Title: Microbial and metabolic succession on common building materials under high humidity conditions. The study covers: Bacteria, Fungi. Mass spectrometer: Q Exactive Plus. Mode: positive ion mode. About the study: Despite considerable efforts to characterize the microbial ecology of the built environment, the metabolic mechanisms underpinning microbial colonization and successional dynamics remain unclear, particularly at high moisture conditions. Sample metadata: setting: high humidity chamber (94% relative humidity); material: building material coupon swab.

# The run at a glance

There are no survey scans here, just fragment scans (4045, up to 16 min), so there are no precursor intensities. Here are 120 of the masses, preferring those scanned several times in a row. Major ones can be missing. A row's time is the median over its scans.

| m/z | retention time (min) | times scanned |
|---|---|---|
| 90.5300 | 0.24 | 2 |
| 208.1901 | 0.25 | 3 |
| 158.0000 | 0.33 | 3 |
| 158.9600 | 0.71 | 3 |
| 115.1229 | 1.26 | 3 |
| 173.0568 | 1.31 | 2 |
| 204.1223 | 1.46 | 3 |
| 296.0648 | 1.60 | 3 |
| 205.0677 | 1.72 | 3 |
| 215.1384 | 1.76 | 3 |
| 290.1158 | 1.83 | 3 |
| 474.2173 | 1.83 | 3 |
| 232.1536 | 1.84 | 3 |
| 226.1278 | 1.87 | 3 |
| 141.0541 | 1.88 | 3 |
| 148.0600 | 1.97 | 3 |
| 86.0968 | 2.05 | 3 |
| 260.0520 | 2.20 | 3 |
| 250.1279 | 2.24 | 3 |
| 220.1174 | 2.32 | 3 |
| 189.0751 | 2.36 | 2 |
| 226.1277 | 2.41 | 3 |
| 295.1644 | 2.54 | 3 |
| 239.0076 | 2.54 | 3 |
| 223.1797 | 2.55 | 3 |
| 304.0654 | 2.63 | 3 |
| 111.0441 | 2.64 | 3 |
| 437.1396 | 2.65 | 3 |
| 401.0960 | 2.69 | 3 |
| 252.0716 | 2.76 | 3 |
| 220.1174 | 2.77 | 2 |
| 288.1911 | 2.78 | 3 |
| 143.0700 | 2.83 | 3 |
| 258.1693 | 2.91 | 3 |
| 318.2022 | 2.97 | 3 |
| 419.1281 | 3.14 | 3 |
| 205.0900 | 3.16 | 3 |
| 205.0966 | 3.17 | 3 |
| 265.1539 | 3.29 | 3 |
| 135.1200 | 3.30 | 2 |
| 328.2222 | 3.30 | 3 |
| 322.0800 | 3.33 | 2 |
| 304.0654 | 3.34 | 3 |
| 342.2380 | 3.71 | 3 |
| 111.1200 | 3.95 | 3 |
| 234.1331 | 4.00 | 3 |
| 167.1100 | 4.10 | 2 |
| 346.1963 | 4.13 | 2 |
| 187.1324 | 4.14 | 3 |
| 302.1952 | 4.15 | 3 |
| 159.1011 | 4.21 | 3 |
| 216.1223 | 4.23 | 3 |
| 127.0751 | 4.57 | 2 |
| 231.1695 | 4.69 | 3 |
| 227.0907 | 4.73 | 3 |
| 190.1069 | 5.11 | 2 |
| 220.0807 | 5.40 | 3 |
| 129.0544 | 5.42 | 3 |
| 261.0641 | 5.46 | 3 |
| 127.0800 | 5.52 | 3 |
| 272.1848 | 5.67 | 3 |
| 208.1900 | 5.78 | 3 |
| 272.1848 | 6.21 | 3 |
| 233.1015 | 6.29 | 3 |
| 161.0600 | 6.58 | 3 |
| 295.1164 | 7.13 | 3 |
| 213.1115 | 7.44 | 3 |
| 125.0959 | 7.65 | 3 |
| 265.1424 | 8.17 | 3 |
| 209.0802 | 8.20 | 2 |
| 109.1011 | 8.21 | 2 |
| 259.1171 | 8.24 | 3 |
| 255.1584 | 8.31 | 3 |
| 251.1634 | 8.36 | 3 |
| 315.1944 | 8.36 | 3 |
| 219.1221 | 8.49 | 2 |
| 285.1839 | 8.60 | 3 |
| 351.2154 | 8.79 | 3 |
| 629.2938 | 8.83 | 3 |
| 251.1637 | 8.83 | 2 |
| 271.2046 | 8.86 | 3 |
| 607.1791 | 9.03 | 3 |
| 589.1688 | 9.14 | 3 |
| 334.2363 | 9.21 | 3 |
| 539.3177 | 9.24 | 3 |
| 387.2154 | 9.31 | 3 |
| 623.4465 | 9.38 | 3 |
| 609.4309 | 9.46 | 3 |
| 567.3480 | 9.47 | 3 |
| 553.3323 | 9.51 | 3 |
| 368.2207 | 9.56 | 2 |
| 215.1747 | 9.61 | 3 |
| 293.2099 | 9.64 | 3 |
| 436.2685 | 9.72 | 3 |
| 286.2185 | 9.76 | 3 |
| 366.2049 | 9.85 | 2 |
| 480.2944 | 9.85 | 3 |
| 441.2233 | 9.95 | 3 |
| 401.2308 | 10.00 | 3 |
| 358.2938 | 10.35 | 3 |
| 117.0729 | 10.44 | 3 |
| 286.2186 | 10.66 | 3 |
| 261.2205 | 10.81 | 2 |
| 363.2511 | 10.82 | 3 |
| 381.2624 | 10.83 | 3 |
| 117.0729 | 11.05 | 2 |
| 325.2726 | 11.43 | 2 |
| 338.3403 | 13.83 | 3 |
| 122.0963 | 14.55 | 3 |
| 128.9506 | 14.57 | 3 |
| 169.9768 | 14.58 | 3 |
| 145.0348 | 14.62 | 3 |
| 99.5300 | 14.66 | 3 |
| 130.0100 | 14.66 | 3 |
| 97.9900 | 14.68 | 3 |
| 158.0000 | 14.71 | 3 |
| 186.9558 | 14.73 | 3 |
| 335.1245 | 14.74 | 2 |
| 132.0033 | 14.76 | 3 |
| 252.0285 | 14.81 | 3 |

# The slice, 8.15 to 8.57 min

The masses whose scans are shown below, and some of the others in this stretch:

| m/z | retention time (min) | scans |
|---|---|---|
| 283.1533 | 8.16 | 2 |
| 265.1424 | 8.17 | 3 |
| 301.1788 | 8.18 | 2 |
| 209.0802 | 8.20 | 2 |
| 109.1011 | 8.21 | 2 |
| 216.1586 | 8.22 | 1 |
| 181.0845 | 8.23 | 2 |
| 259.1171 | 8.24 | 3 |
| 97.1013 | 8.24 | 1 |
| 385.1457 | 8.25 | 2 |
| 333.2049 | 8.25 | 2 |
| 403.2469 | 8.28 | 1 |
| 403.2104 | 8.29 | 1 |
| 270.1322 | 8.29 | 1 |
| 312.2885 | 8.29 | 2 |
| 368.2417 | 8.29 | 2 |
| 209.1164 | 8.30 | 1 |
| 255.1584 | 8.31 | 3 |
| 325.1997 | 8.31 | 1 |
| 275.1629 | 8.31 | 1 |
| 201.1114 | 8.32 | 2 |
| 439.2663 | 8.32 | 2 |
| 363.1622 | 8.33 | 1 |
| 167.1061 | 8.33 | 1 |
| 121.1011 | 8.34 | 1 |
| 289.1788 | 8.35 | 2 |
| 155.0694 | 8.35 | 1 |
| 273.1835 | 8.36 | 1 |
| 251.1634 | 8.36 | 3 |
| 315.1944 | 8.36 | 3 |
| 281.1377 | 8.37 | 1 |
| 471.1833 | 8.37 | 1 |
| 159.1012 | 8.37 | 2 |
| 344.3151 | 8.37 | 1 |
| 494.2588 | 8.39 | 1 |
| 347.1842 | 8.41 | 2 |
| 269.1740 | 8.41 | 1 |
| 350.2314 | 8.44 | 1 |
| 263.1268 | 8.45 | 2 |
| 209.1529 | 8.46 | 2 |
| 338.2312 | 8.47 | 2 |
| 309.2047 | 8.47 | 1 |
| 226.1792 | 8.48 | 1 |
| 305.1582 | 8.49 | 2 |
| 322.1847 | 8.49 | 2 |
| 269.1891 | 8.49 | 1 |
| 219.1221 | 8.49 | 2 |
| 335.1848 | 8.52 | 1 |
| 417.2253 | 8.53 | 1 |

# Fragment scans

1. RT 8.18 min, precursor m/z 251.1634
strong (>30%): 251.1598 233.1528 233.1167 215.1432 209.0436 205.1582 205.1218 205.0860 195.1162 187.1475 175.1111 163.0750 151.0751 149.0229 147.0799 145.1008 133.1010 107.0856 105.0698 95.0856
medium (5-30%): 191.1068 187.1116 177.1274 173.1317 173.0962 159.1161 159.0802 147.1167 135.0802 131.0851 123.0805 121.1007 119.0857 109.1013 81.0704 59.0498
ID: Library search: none. Formula: undetermined. Mass differences fit H2O to 233.1528, 2 H2O to 215.1432, CH2O2 to 205.1582, C2H6O to 205.1218. Low-mass fragments fit 173.1317 C13H17+, 147.1167 C11H15+, 145.1008 C11H13+, 133.1010 C10H13+, 131.0851 C10H11+, 123.0805 C8H11O+, 121.1007 C9H13+, 119.0857 C9H11+, 109.1013 C8H13+, 107.0856 C8H11+, 105.0698 C8H9+, 95.0856 C7H11+, 81.0704 C6H9+, 59.0498 C3H7O+.

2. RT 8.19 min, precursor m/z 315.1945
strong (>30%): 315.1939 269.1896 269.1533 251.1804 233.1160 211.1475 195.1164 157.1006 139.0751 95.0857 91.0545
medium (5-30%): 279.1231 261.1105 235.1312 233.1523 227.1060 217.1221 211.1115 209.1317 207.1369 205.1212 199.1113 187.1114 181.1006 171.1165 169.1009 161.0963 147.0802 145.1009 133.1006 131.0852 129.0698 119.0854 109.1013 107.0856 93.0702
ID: Composition C20H27O3+; not identified further. (p = 1.00).
Peak formulas, by exact mass: 315.1939 = precursor; 269.1896 = C19H25O+ loss of CH2O2; 269.1533 = C18H21O2+ loss of C2H6O; 251.1804 = C19H23+ loss of CH2O2 + H2O; 227.1060 = C15H15O2+ loss of C5H12O; 217.1221 = C14H17O2+ loss of C6H10O; 211.1475 = C16H19+; 211.1115 = C15H15O+; 209.1317 = C16H17+; 199.1113 = C14H15O+; 195.1164 = C15H15+; 187.1114 = C13H15O+; 181.1006 = C14H13+; 171.1165 = C13H15+; 169.1009 = C13H13+; 161.0963 = C11H13O+; 157.1006 = C12H13+; 147.0802 = C10H11O+; 145.1009 = C11H13+; 139.0751 = C8H11O2+; 133.1006 = C10H13+; 131.0852 = C10H11+; 129.0698 = C10H9+; 119.0854 = C9H11+; 109.1013 = C8H13+; 107.0856 = C8H11+; 95.0857 = C7H11+; 93.0702 = C7H9+; 91.0545 = C7H7+

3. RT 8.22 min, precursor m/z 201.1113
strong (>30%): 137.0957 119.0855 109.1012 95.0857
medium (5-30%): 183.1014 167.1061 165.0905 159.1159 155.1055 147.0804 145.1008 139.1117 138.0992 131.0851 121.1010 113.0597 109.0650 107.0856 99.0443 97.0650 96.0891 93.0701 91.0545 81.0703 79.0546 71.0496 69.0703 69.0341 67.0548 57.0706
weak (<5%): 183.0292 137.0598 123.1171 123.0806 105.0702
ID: Composition C10H17O4+; not identified further. (p = 1.00).
Peak formulas, by exact mass: 183.1014 = C10H15O3+ loss of H2O; 165.0905 = C10H13O2+ loss of 2 H2O; 147.0804 = C10H11O+ loss of 3 H2O; 139.1117 = C9H15O+ loss of CH2O3; 137.0957 = C9H13O+ loss of CH2O2 + H2O; 137.0598 = C8H9O2+; 123.1171 = C9H15+ loss of CH2O4; 123.0806 = C8H11O+ loss of C2H6O3; 121.1010 = C9H13+ loss of CH4O4; 119.0855 = C9H11+; 113.0597 = C6H9O2+ loss of C4H8O2; 109.1012 = C8H13+ loss of C2H4O4; 109.0650 = C7H9O+ loss of C3H8O3; 107.0856 = C8H11+ loss of C2H6O4; 105.0702 = C8H9+; 99.0443 = C5H7O2+; 97.0650 = C6H9O+; 95.0857 = C7H11+; 93.0701 = C7H9+; 91.0545 = C7H7+; 81.0703 = C6H9+; 79.0546 = C6H7+; 71.0496 = C4H7O+; 69.0703 = C5H9+; 69.0341 = C4H5O+; 67.0548 = C5H7+; 57.0706 = C4H9+

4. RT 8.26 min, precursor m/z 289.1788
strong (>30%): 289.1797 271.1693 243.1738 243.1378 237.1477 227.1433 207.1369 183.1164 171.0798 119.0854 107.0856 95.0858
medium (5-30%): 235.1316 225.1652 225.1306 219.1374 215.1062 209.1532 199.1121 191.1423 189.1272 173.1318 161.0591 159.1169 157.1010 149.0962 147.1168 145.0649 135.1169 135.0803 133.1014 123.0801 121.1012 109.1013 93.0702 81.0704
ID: Composition C18H25O3+; not identified further. (p = 0.98).
Peak formulas, by exact mass: 289.1797 = precursor; 271.1693 = C18H23O2+ loss of H2O; 243.1738 = C17H23O+ loss of CH2O2; 243.1378 = C16H19O2+ loss of C2H6O; 237.1477 = C14H21O3+ loss of C4H4; 227.1433 = C16H19O+ loss of C2H6O2; 219.1374 = C14H19O2+ loss of C4H6O; 215.1062 = C14H15O2+ loss of C4H10O; 209.1532 = C13H21O2+ loss of C5H4O; 199.1121 = C14H15O+ loss of C4H10O2; 191.1423 = C13H19O+ loss of C5H6O2; 189.1272 = C13H17O+; 183.1164 = C14H15+; 173.1318 = C13H17+; 171.0798 = C12H11O+; 161.0591 = C10H9O2+; 159.1169 = C12H15+; 157.1010 = C12H13+; 149.0962 = C10H13O+; 147.1168 = C11H15+; 145.0649 = C10H9O+; 135.1169 = C10H15+; 135.0803 = C9H11O+; 133.1014 = C10H13+; 123.0801 = C8H11O+; 121.1012 = C9H13+; 119.0854 = C9H11+; 109.1013 = C8H13+; 107.0856 = C8H11+; 95.0858 = C7H11+; 93.0702 = C7H9+; 81.0704 = C6H9+

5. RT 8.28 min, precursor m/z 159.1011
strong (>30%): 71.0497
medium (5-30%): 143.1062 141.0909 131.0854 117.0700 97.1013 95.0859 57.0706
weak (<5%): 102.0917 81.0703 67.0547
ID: Ion C8H15O3+, likely [M+H]+ of C8H14O3; structure open. (p = 0.98).
Peak formulas, by exact mass: 141.0909 = C8H13O2+ loss of H2O; 97.1013 = C7H13+ loss of CH2O3; 95.0859 = C7H11+ loss of CH2O2 + H2O; 81.0703 = C6H9+ loss of C2H6O3; 71.0497 = C4H7O+ loss of C4H8O2; 67.0547 = C5H7+ loss of C3H8O3; 57.0706 = C4H9+

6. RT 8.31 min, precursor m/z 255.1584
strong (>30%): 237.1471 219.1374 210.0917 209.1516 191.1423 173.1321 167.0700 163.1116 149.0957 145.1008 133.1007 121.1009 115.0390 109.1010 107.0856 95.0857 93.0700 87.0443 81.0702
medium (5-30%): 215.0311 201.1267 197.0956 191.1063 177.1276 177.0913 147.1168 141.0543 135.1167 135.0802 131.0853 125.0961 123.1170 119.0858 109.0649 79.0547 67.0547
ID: Ion C14H23O4+, likely [M+H]+ of C14H22O4; structure open. (p = 0.90).
Peak formulas, by exact mass: 219.1374 = C14H19O2+ loss of 2 H2O; 201.1267 = C14H17O+ loss of 3 H2O; 191.1423 = C13H19O+ loss of CH2O2 + H2O; 191.1063 = C12H15O2+; 177.1276 = C12H17O+ loss of C2H6O3; 177.0913 = C11H13O2+; 173.1321 = C13H17+; 167.0700 = C9H11O3+ loss of C5H12O; 163.1116 = C11H15O+ loss of C3H8O3; 149.0957 = C10H13O+; 147.1168 = C11H15+; 145.1008 = C11H13+; 141.0543 = C7H9O3+; 135.1167 = C10H15+; 135.0802 = C9H11O+; 133.1007 = C10H13+; 131.0853 = C10H11+; 125.0961 = C8H13O+; 123.1170 = C9H15+; 121.1009 = C9H13+; 119.0858 = C9H11+; 115.0390 = C5H7O3+; 109.1010 = C8H13+; 109.0649 = C7H9O+; 107.0856 = C8H11+; 95.0857 = C7H11+; 93.0700 = C7H9+; 87.0443 = C4H7O2+; 81.0702 = C6H9+; 79.0547 = C6H7+; 67.0547 = C5H7+

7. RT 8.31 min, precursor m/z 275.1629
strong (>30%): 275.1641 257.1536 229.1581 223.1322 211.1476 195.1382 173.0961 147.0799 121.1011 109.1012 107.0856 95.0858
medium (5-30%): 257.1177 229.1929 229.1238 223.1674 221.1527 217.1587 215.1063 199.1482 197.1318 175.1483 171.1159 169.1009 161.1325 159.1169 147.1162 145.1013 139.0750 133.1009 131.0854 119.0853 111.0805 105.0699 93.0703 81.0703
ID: Composition C17H23O3+; not identified further. (p = 1.00).
Peak formulas, by exact mass: 275.1641 = precursor; 257.1536 = C17H21O2+ loss of H2O; 229.1581 = C16H21O+ loss of CH2O2; 223.1322 = C13H19O3+ loss of C4H4; 221.1527 = C14H21O2+ loss of C3H2O; 217.1587 = C15H21O+ loss of C2H2O2; 215.1063 = C14H15O2+ loss of C3H8O; 211.1476 = C16H19+ loss of CH2O2 + H2O; 199.1482 = C15H19+ loss of C2H4O3; 197.1318 = C15H17+ loss of C2H6O3; 195.1382 = C12H19O2+ loss of C5H4O; 175.1483 = C13H19+; 173.0961 = C12H13O+; 169.1009 = C13H13+; 161.1325 = C12H17+; 159.1169 = C12H15+; 147.1162 = C11H15+; 147.0799 = C10H11O+; 145.1013 = C11H13+; 139.0750 = C8H11O2+; 133.1009 = C10H13+; 131.0854 = C10H11+; 121.1011 = C9H13+; 119.0853 = C9H11+; 111.0805 = C7H11O+; 109.1012 = C8H13+; 107.0856 = C8H11+; 105.0699 = C8H9+; 95.0858 = C7H11+; 93.0703 = C7H9+; 81.0703 = C6H9+

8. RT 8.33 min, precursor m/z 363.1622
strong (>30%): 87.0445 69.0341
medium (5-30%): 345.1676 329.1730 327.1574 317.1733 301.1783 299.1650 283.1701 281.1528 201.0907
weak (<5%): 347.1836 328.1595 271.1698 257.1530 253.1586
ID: Ion C16H27O9+, likely [M+H]+ of C16H26O9; structure open. (p = 0.90).
Candidates for C16H26O9 [M+H]+, with the chance of each: CC(O)CC(=O)OC(C)CC(=O)OC(C)CC(=O)OC(C)CC(=O)O 0.49; none of these 0.51
Peak formulas, by exact mass: 201.0907 = C13H13O2+; 87.0445 = C4H7O2+; 69.0341 = C4H5O+

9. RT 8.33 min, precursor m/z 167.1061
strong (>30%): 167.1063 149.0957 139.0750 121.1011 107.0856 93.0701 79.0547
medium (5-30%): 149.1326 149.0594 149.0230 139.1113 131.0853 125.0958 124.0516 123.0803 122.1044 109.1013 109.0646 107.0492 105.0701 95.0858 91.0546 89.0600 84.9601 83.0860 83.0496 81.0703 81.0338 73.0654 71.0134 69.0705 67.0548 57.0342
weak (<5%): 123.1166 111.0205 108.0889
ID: Composition C10H15O2+; not identified further. (p = 1.00).
Peak formulas, by exact mass: 167.1063 = precursor; 149.0957 = C10H13O+ loss of H2O; 139.1113 = C9H15O+ loss of CO; 139.0750 = C8H11O2+ loss of C2H4; 131.0853 = C10H11+ loss of 2 H2O; 125.0958 = C8H13O+ loss of C2H2O; 123.1166 = C9H15+ loss of CO2; 123.0803 = C8H11O+ loss of C2H4O; 121.1011 = C9H13+ loss of CH2O2; 109.1013 = C8H13+ loss of C2H2O2; 109.0646 = C7H9O+ loss of C3H6O; 107.0856 = C8H11+ loss of C2H4O2; 107.0492 = C7H7O+ loss of C3H8O; 105.0701 = C8H9+ loss of C2H6O2; 95.0858 = C7H11+ loss of C3H4O2; 93.0701 = C7H9+ loss of C3H6O2; 91.0546 = C7H7+ loss of C3H8O2; 83.0860 = C6H11+ loss of C4H4O2; 83.0496 = C5H7O+ loss of C5H8O; 81.0703 = C6H9+ loss of C4H6O2; 81.0338 = C5H5O+ loss of C5H10O; 79.0547 = C6H7+ loss of C4H8O2; 73.0654 = C4H9O+ loss of C6H6O; 71.0134 = C3H3O2+ loss of C7H12; 69.0705 = C5H9+ loss of C5H6O2; 67.0548 = C5H7+; 57.0342 = C3H5O+

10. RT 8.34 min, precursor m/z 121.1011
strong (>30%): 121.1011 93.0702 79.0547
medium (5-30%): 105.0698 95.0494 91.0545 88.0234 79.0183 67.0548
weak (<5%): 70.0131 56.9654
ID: Composition C9H13+; not identified further. (p = 1.00).
Peak formulas, by exact mass: 121.1011 = precursor; 105.0698 = C8H9+ loss of CH4; 93.0702 = C7H9+ loss of C2H4; 91.0545 = C7H7+ loss of C2H6; 79.0547 = C6H7+ loss of C3H6; 67.0548 = C5H7+ loss of C4H6

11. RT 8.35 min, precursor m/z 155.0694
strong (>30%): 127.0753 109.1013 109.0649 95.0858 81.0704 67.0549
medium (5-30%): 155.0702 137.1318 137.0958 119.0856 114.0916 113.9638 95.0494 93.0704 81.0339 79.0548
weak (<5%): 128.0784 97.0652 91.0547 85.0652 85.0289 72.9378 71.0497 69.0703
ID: Ion C8H11O3+, likely [M+H]+ of C8H10O3; structure open. (p = 0.72).
Peak formulas, by exact mass: 155.0702 = precursor; 127.0753 = C7H11O2+ loss of CO; 109.0649 = C7H9O+ loss of CH2O2; 97.0652 = C6H9O+ loss of C2H2O2; 95.0494 = C6H7O+ loss of C2H4O2; 93.0704 = C7H9+ loss of CH2O3; 91.0547 = C7H7+ loss of CH2O2 + H2O; 85.0652 = C5H9O+ loss of C3H2O2; 85.0289 = C4H5O2+ loss of C4H6O; 81.0704 = C6H9+ loss of C2H2O3; 81.0339 = C5H5O+ loss of C3H6O2; 79.0548 = C6H7+ loss of C2H4O3; 71.0497 = C4H7O+ loss of C4H4O2; 69.0703 = C5H9+ loss of C3H2O3; 67.0549 = C5H7+ loss of C3H4O3

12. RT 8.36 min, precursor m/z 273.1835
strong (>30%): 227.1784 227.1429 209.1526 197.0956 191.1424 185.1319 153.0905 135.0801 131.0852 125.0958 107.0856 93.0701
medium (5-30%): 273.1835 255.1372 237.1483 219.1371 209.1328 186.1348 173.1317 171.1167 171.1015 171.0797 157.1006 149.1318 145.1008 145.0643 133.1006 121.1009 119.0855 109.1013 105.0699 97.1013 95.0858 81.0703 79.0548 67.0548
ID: Ion C18H25O2+, likely [M+H]+ of C18H24O2; structure open. (p = 0.80).
Peak formulas, by exact mass: 273.1835 = precursor; 227.1784 = C17H23+ loss of CH2O2; 227.1429 = C16H19O+ loss of C2H6O; 219.1371 = C14H19O2+ loss of C4H6; 209.1328 = C16H17+; 191.1424 = C13H19O+ loss of C5H6O; 185.1319 = C14H17+ loss of C4H8O2; 173.1317 = C13H17+; 171.1167 = C13H15+; 171.0797 = C12H11O+; 157.1006 = C12H13+; 153.0905 = C9H13O2+; 149.1318 = C11H17+; 145.1008 = C11H13+; 145.0643 = C10H9O+; 135.0801 = C9H11O+; 133.1006 = C10H13+; 131.0852 = C10H11+; 125.0958 = C8H13O+; 121.1009 = C9H13+; 119.0855 = C9H11+; 109.1013 = C8H13+; 107.0856 = C8H11+; 105.0699 = C8H9+; 97.1013 = C7H13+; 95.0858 = C7H11+; 93.0701 = C7H9+; 81.0703 = C6H9+; 79.0548 = C6H7+; 67.0548 = C5H7+

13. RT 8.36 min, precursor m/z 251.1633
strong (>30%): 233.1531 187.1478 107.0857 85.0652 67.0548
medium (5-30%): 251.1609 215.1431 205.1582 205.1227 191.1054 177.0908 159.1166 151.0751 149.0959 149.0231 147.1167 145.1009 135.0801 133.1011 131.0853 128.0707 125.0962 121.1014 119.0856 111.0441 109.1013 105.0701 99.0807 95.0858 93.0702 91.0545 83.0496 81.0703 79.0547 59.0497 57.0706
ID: Ion C15H23O3+, likely [M+H]+ of C15H22O3; structure open. (p = 0.79).
Peak formulas, by exact mass: 233.1531 = C15H21O2+ loss of H2O; 215.1431 = C15H19O+ loss of 2 H2O; 205.1582 = C14H21O+ loss of CH2O2; 205.1227 = C13H17O2+ loss of C2H6O; 187.1478 = C14H19+ loss of CH2O2 + H2O; 177.0908 = C11H13O2+ loss of C4H10O; 159.1166 = C12H15+ loss of C3H8O3; 151.0751 = C9H11O2+; 149.0959 = C10H13O+; 147.1167 = C11H15+; 145.1009 = C11H13+; 135.0801 = C9H11O+; 133.1011 = C10H13+; 131.0853 = C10H11+; 125.0962 = C8H13O+; 121.1014 = C9H13+; 119.0856 = C9H11+; 111.0441 = C6H7O2+; 109.1013 = C8H13+; 107.0857 = C8H11+; 105.0701 = C8H9+; 99.0807 = C6H11O+; 95.0858 = C7H11+; 93.0702 = C7H9+; 91.0545 = C7H7+; 85.0652 = C5H9O+; 83.0496 = C5H7O+; 81.0703 = C6H9+; 79.0547 = C6H7+; 67.0548 = C5H7+; 59.0497 = C3H7O+; 57.0706 = C4H9+

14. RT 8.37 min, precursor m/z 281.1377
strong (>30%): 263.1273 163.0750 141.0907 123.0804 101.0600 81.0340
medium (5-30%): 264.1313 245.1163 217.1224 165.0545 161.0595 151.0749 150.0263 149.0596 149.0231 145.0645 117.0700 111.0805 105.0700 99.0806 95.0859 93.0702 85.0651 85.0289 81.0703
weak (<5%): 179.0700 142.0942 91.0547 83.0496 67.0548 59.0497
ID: Ion C15H21O5+, likely [M+H]+ of C15H20O5; structure open. (p = 0.90).
Peak formulas, by exact mass: 263.1273 = C15H19O4+ loss of H2O; 245.1163 = C15H17O3+ loss of 2 H2O; 217.1224 = C14H17O2+ loss of CH2O2 + H2O; 179.0700 = C10H11O3+; 165.0545 = C9H9O3+; 163.0750 = C10H11O2+; 161.0595 = C10H9O2+; 151.0749 = C9H11O2+; 149.0596 = C9H9O2+; 149.0231 = C8H5O3+; 145.0645 = C10H9O+; 141.0907 = C8H13O2+; 123.0804 = C8H11O+; 117.0700 = C9H9+; 111.0805 = C7H11O+; 105.0700 = C8H9+; 101.0600 = C5H9O2+; 99.0806 = C6H11O+; 95.0859 = C7H11+; 93.0702 = C7H9+; 91.0547 = C7H7+; 85.0651 = C5H9O+; 85.0289 = C4H5O2+; 83.0496 = C5H7O+; 81.0703 = C6H9+; 81.0340 = C5H5O+; 67.0548 = C5H7+; 59.0497 = C3H7O+

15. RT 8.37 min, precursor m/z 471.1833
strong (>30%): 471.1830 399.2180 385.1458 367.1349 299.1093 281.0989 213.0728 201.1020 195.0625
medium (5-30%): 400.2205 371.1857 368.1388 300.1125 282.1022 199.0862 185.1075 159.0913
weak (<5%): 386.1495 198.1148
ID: Ion C20H32NaO11+, likely [M+Na]+ of C20H32O11; structure open. This ion alone may not settle the call. (p = 0.75).
Peak formulas, by exact mass: 471.1830 = precursor; 385.1458 = C16H26NaO9+ loss of C4H6O2; 367.1349 = C16H24NaO8+; 299.1093 = C12H20NaO7+; 281.0989 = C12H18NaO6+; 213.0728 = C8H14NaO5+; 195.0625 = C8H12NaO4+

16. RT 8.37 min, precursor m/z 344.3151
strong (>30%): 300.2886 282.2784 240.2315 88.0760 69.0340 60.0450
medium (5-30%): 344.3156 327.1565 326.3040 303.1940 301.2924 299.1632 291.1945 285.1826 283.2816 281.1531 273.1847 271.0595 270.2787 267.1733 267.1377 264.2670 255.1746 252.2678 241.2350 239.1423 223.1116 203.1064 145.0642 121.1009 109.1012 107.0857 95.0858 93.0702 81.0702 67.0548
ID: Ion C20H42NO3+, likely [M+H]+ of C20H41NO3; structure open. (p = 0.77).
Peak formulas, by exact mass: 344.3156 = precursor; 326.3040 = C20H40NO2+ loss of H2O; 300.2886 = C18H38NO2+ loss of C2H4O; 282.2784 = C18H36NO+ loss of C2H6O2; 270.2787 = C17H36NO+ loss of C3H6O2; 252.2678 = C17H34N+ loss of C3H8O3; 240.2315 = C15H30NO+; 121.1009 = C9H13+; 109.1012 = C8H13+; 107.0857 = C8H11+; 95.0858 = C7H11+; 93.0702 = C7H9+; 88.0760 = C4H10NO+; 81.0702 = C6H9+; 69.0340 = C4H5O+; 67.0548 = C5H7+; 60.0450 = C2H6NO+

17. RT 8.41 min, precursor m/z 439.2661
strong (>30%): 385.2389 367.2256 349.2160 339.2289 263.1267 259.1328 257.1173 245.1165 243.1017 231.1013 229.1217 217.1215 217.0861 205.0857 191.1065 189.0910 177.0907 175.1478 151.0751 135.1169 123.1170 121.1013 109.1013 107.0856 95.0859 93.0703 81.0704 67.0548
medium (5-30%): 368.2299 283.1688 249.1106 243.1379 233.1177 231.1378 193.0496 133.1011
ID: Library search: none. Ranked ion formulas (unconfirmed): C24H39O7+ 0.16. Low-mass fragments fit 135.1169 C10H15+, 133.1011 C10H13+, 123.1170 C9H15+, 121.1013 C9H13+, 109.1013 C8H13+, 107.0856 C8H11+, 95.0859 C7H11+, 93.0703 C7H9+, 81.0704 C6H9+, 67.0548 C5H7+.

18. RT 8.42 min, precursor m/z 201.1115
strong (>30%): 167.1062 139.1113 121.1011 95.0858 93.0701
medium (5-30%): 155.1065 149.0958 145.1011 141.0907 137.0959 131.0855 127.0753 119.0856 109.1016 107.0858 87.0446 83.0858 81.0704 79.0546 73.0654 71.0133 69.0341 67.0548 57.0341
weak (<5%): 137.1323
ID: Composition C10H17O4+; not identified further. (p = 0.99).
Peak formulas, by exact mass: 155.1065 = C9H15O2+ loss of CH2O2; 141.0907 = C8H13O2+ loss of C2H4O2; 139.1113 = C9H15O+ loss of CH2O3; 137.0959 = C9H13O+ loss of CH2O2 + H2O; 127.0753 = C7H11O2+ loss of C3H6O2; 121.1011 = C9H13+ loss of CH4O4; 119.0856 = C9H11+; 109.1016 = C8H13+ loss of C2H4O4; 107.0858 = C8H11+ loss of C2H6O4; 95.0858 = C7H11+; 93.0701 = C7H9+; 87.0446 = C4H7O2+; 83.0858 = C6H11+; 81.0704 = C6H9+; 79.0546 = C6H7+; 73.0654 = C4H9O+; 71.0133 = C3H3O2+; 69.0341 = C4H5O+; 67.0548 = C5H7+; 57.0341 = C3H5O+

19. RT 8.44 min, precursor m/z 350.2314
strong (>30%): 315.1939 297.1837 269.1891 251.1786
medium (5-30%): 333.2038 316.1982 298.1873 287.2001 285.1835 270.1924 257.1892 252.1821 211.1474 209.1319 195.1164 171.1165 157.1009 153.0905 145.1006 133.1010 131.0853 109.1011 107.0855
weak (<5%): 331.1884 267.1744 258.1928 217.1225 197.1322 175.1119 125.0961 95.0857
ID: Tentatively CC(C)(O)c1ccc2c(c1)C(O)CC1C(C)(C(=O)O)CCCC21C or a related isomer (C20H28O4, [M+NH4]+). (p = 0.55).
Candidates for C20H28O4 [M+NH4]+, with the chance of each: CC(C)(O)c1ccc2c(c1)C(O)CC1C(C)(C(=O)O)CCCC21C 0.19; CC(CO)c1ccc2c(c1)C(O)CC1C(C)(C(=O)O)CCCC21C 0.05; 1beta,7beta-Dihydroxydehydroabietic acid, CC(C)c1ccc2c(c1)C(O)CC1C(C)(C(=O)O)CCC(O)C21C 0.03; none of these 0.73
Peak formulas, by exact mass: 297.1837 = C20H25O2+ loss of 2 H2O + NH3; 287.2001 = C19H27O2+ loss of CH5NO2; 269.1891 = C19H25O+; 267.1744 = C19H23O+; 257.1892 = C18H25O+ loss of C2H7NO3; 251.1786 = C19H23+; 217.1225 = C14H17O2+; 175.1119 = C12H15O+; 171.1165 = C13H15+; 157.1009 = C12H13+; 153.0905 = C9H13O2+; 145.1006 = C11H13+; 133.1010 = C10H13+; 131.0853 = C10H11+; 125.0961 = C8H13O+; 109.1011 = C8H13+; 107.0855 = C8H11+; 95.0857 = C7H11+

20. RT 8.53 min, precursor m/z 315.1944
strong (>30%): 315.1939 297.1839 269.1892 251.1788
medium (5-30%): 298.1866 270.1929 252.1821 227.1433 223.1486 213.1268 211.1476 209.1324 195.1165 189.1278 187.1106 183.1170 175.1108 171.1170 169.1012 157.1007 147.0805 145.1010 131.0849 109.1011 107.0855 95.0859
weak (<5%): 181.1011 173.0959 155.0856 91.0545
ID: Comes out with scan 19, and the two masses fit one molecule, C20H28O4, as [M+NH4]+ there and [M+H-H2O]+ here. That would make the ion C20H27O3+.
Peak formulas, by exact mass: 315.1939 = precursor; 297.1839 = C20H25O2+ loss of H2O; 269.1892 = C19H25O+ loss of CH2O2; 251.1788 = C19H23+ loss of CH2O2 + H2O; 227.1433 = C16H19O+ loss of C4H8O2; 223.1486 = C17H19+ loss of C3H8O3; 213.1268 = C15H17O+; 211.1476 = C16H19+; 209.1324 = C16H17+; 195.1165 = C15H15+; 189.1278 = C13H17O+; 183.1170 = C14H15+; 181.1011 = C14H13+; 173.0959 = C12H13O+; 171.1170 = C13H15+; 169.1012 = C13H13+; 157.1007 = C12H13+; 155.0856 = C12H11+; 147.0805 = C10H11O+; 145.1010 = C11H13+; 131.0849 = C10H11+; 109.1011 = C8H13+; 107.0855 = C8H11+; 95.0859 = C7H11+; 91.0545 = C7H7+

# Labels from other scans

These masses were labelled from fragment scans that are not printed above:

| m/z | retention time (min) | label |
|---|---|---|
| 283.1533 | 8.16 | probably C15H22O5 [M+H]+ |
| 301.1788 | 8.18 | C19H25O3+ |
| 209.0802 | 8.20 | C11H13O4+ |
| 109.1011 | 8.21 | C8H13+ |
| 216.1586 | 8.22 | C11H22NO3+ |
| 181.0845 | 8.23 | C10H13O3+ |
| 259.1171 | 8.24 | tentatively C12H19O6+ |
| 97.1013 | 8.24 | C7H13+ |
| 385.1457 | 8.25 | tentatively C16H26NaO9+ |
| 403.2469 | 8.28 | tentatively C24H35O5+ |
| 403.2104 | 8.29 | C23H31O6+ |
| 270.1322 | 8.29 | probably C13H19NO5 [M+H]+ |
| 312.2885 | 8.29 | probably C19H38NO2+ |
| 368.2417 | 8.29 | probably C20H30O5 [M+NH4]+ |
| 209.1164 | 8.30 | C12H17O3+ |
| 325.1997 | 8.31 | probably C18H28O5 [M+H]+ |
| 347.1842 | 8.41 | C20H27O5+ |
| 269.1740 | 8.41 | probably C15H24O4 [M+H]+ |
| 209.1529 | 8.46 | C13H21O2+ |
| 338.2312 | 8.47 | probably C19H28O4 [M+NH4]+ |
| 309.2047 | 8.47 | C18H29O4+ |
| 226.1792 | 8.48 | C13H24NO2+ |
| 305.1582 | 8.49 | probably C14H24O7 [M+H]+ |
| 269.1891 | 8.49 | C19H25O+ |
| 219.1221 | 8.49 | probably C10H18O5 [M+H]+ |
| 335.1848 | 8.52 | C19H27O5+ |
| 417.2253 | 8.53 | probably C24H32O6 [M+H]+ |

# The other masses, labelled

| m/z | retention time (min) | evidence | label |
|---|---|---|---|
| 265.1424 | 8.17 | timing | probably [M+H-H2O]+ of the molecule that gives 283.1533 (C15H22O5) |
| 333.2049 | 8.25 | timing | probably [M+H-H2O]+ of the molecule that gives 368.2417 (C20H30O5) |
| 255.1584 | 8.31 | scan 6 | probably C14H22O4 [M+H]+ |
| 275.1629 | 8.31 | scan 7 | C17H23O3+ |
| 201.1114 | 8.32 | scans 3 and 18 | C10H17O4+ |
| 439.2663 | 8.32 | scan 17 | unknown |
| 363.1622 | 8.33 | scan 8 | probably C16H26O9 [M+H]+ |
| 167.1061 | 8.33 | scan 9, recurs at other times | C10H15O2+ (perhaps background, or a peak's tail) |
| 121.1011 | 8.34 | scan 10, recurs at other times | C9H13+ (perhaps background, or a peak's tail) |
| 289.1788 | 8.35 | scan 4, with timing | probably [M+H-2H2O]+ of the molecule that gives 325.1997 (C18H28O5) |
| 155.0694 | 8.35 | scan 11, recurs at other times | probably C8H10O3 [M+H]+ (perhaps background, or a peak's tail) |
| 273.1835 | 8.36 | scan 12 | probably C18H24O2 [M+H]+ |
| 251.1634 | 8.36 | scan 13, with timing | probably [M+H-H2O]+ of the molecule that gives 269.1740 (C15H24O4) |
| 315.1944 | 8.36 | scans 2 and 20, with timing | probably [M+H-H2O]+ of the molecule that gives 350.2314 (C20H28O4) |
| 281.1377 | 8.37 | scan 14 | probably C15H20O5 [M+H]+ |
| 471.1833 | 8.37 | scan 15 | probably C20H32O11 [M+Na]+ |
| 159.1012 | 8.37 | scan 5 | probably C8H14O3 [M+H]+ |
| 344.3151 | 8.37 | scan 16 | probably C20H41NO3 [M+H]+ |
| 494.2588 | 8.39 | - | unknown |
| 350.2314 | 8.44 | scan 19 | tentatively CC(C)(O)c1ccc2c(c1)C(O)CC1C(C)(C(=O)O)CCCC21C or an isomer, C20H28O4 [M+NH4]+ |
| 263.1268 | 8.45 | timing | probably [M+H-H2O]+ of the molecule that gives 281.1377 (C15H20O5) |
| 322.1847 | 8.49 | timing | probably [M+NH4]+ of the molecule that gives 305.1582 (C14H24O7) |

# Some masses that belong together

- At 8.16 min, 2 masses probably come from one molecule, C15H22O5: 283.1533 [M+H]+ and 265.1424 [M+H-H2O]+.
- At 8.29 min, 2 masses probably come from one molecule, C20H30O5: 368.2417 [M+NH4]+ and 333.2049 [M+H-H2O]+.
- At 8.31 min, 2 masses probably come from one molecule, C18H28O5: 325.1997 [M+H]+ and 289.1788 [M+H-2H2O]+.
- At 8.37 min, 2 masses probably come from one molecule, C15H20O5: 281.1377 [M+H]+ and 263.1268 [M+H-H2O]+.
- At 8.41 min, 2 masses probably come from one molecule, C15H24O4: 269.1740 [M+H]+ and 251.1634 [M+H-H2O]+.
- At 8.44 min, 2 masses probably come from one molecule, tentatively CC(C)(O)c1ccc2c(c1)C(O)CC1C(C)(C(=O)O)CCCC21C or an isomer (C20H28O4): 350.2314 [M+NH4]+ and 315.1944 [M+H-H2O]+.
- At 8.49 min, 2 masses probably come from one molecule, C14H24O7: 305.1582 [M+H]+ and 322.1847 [M+NH4]+.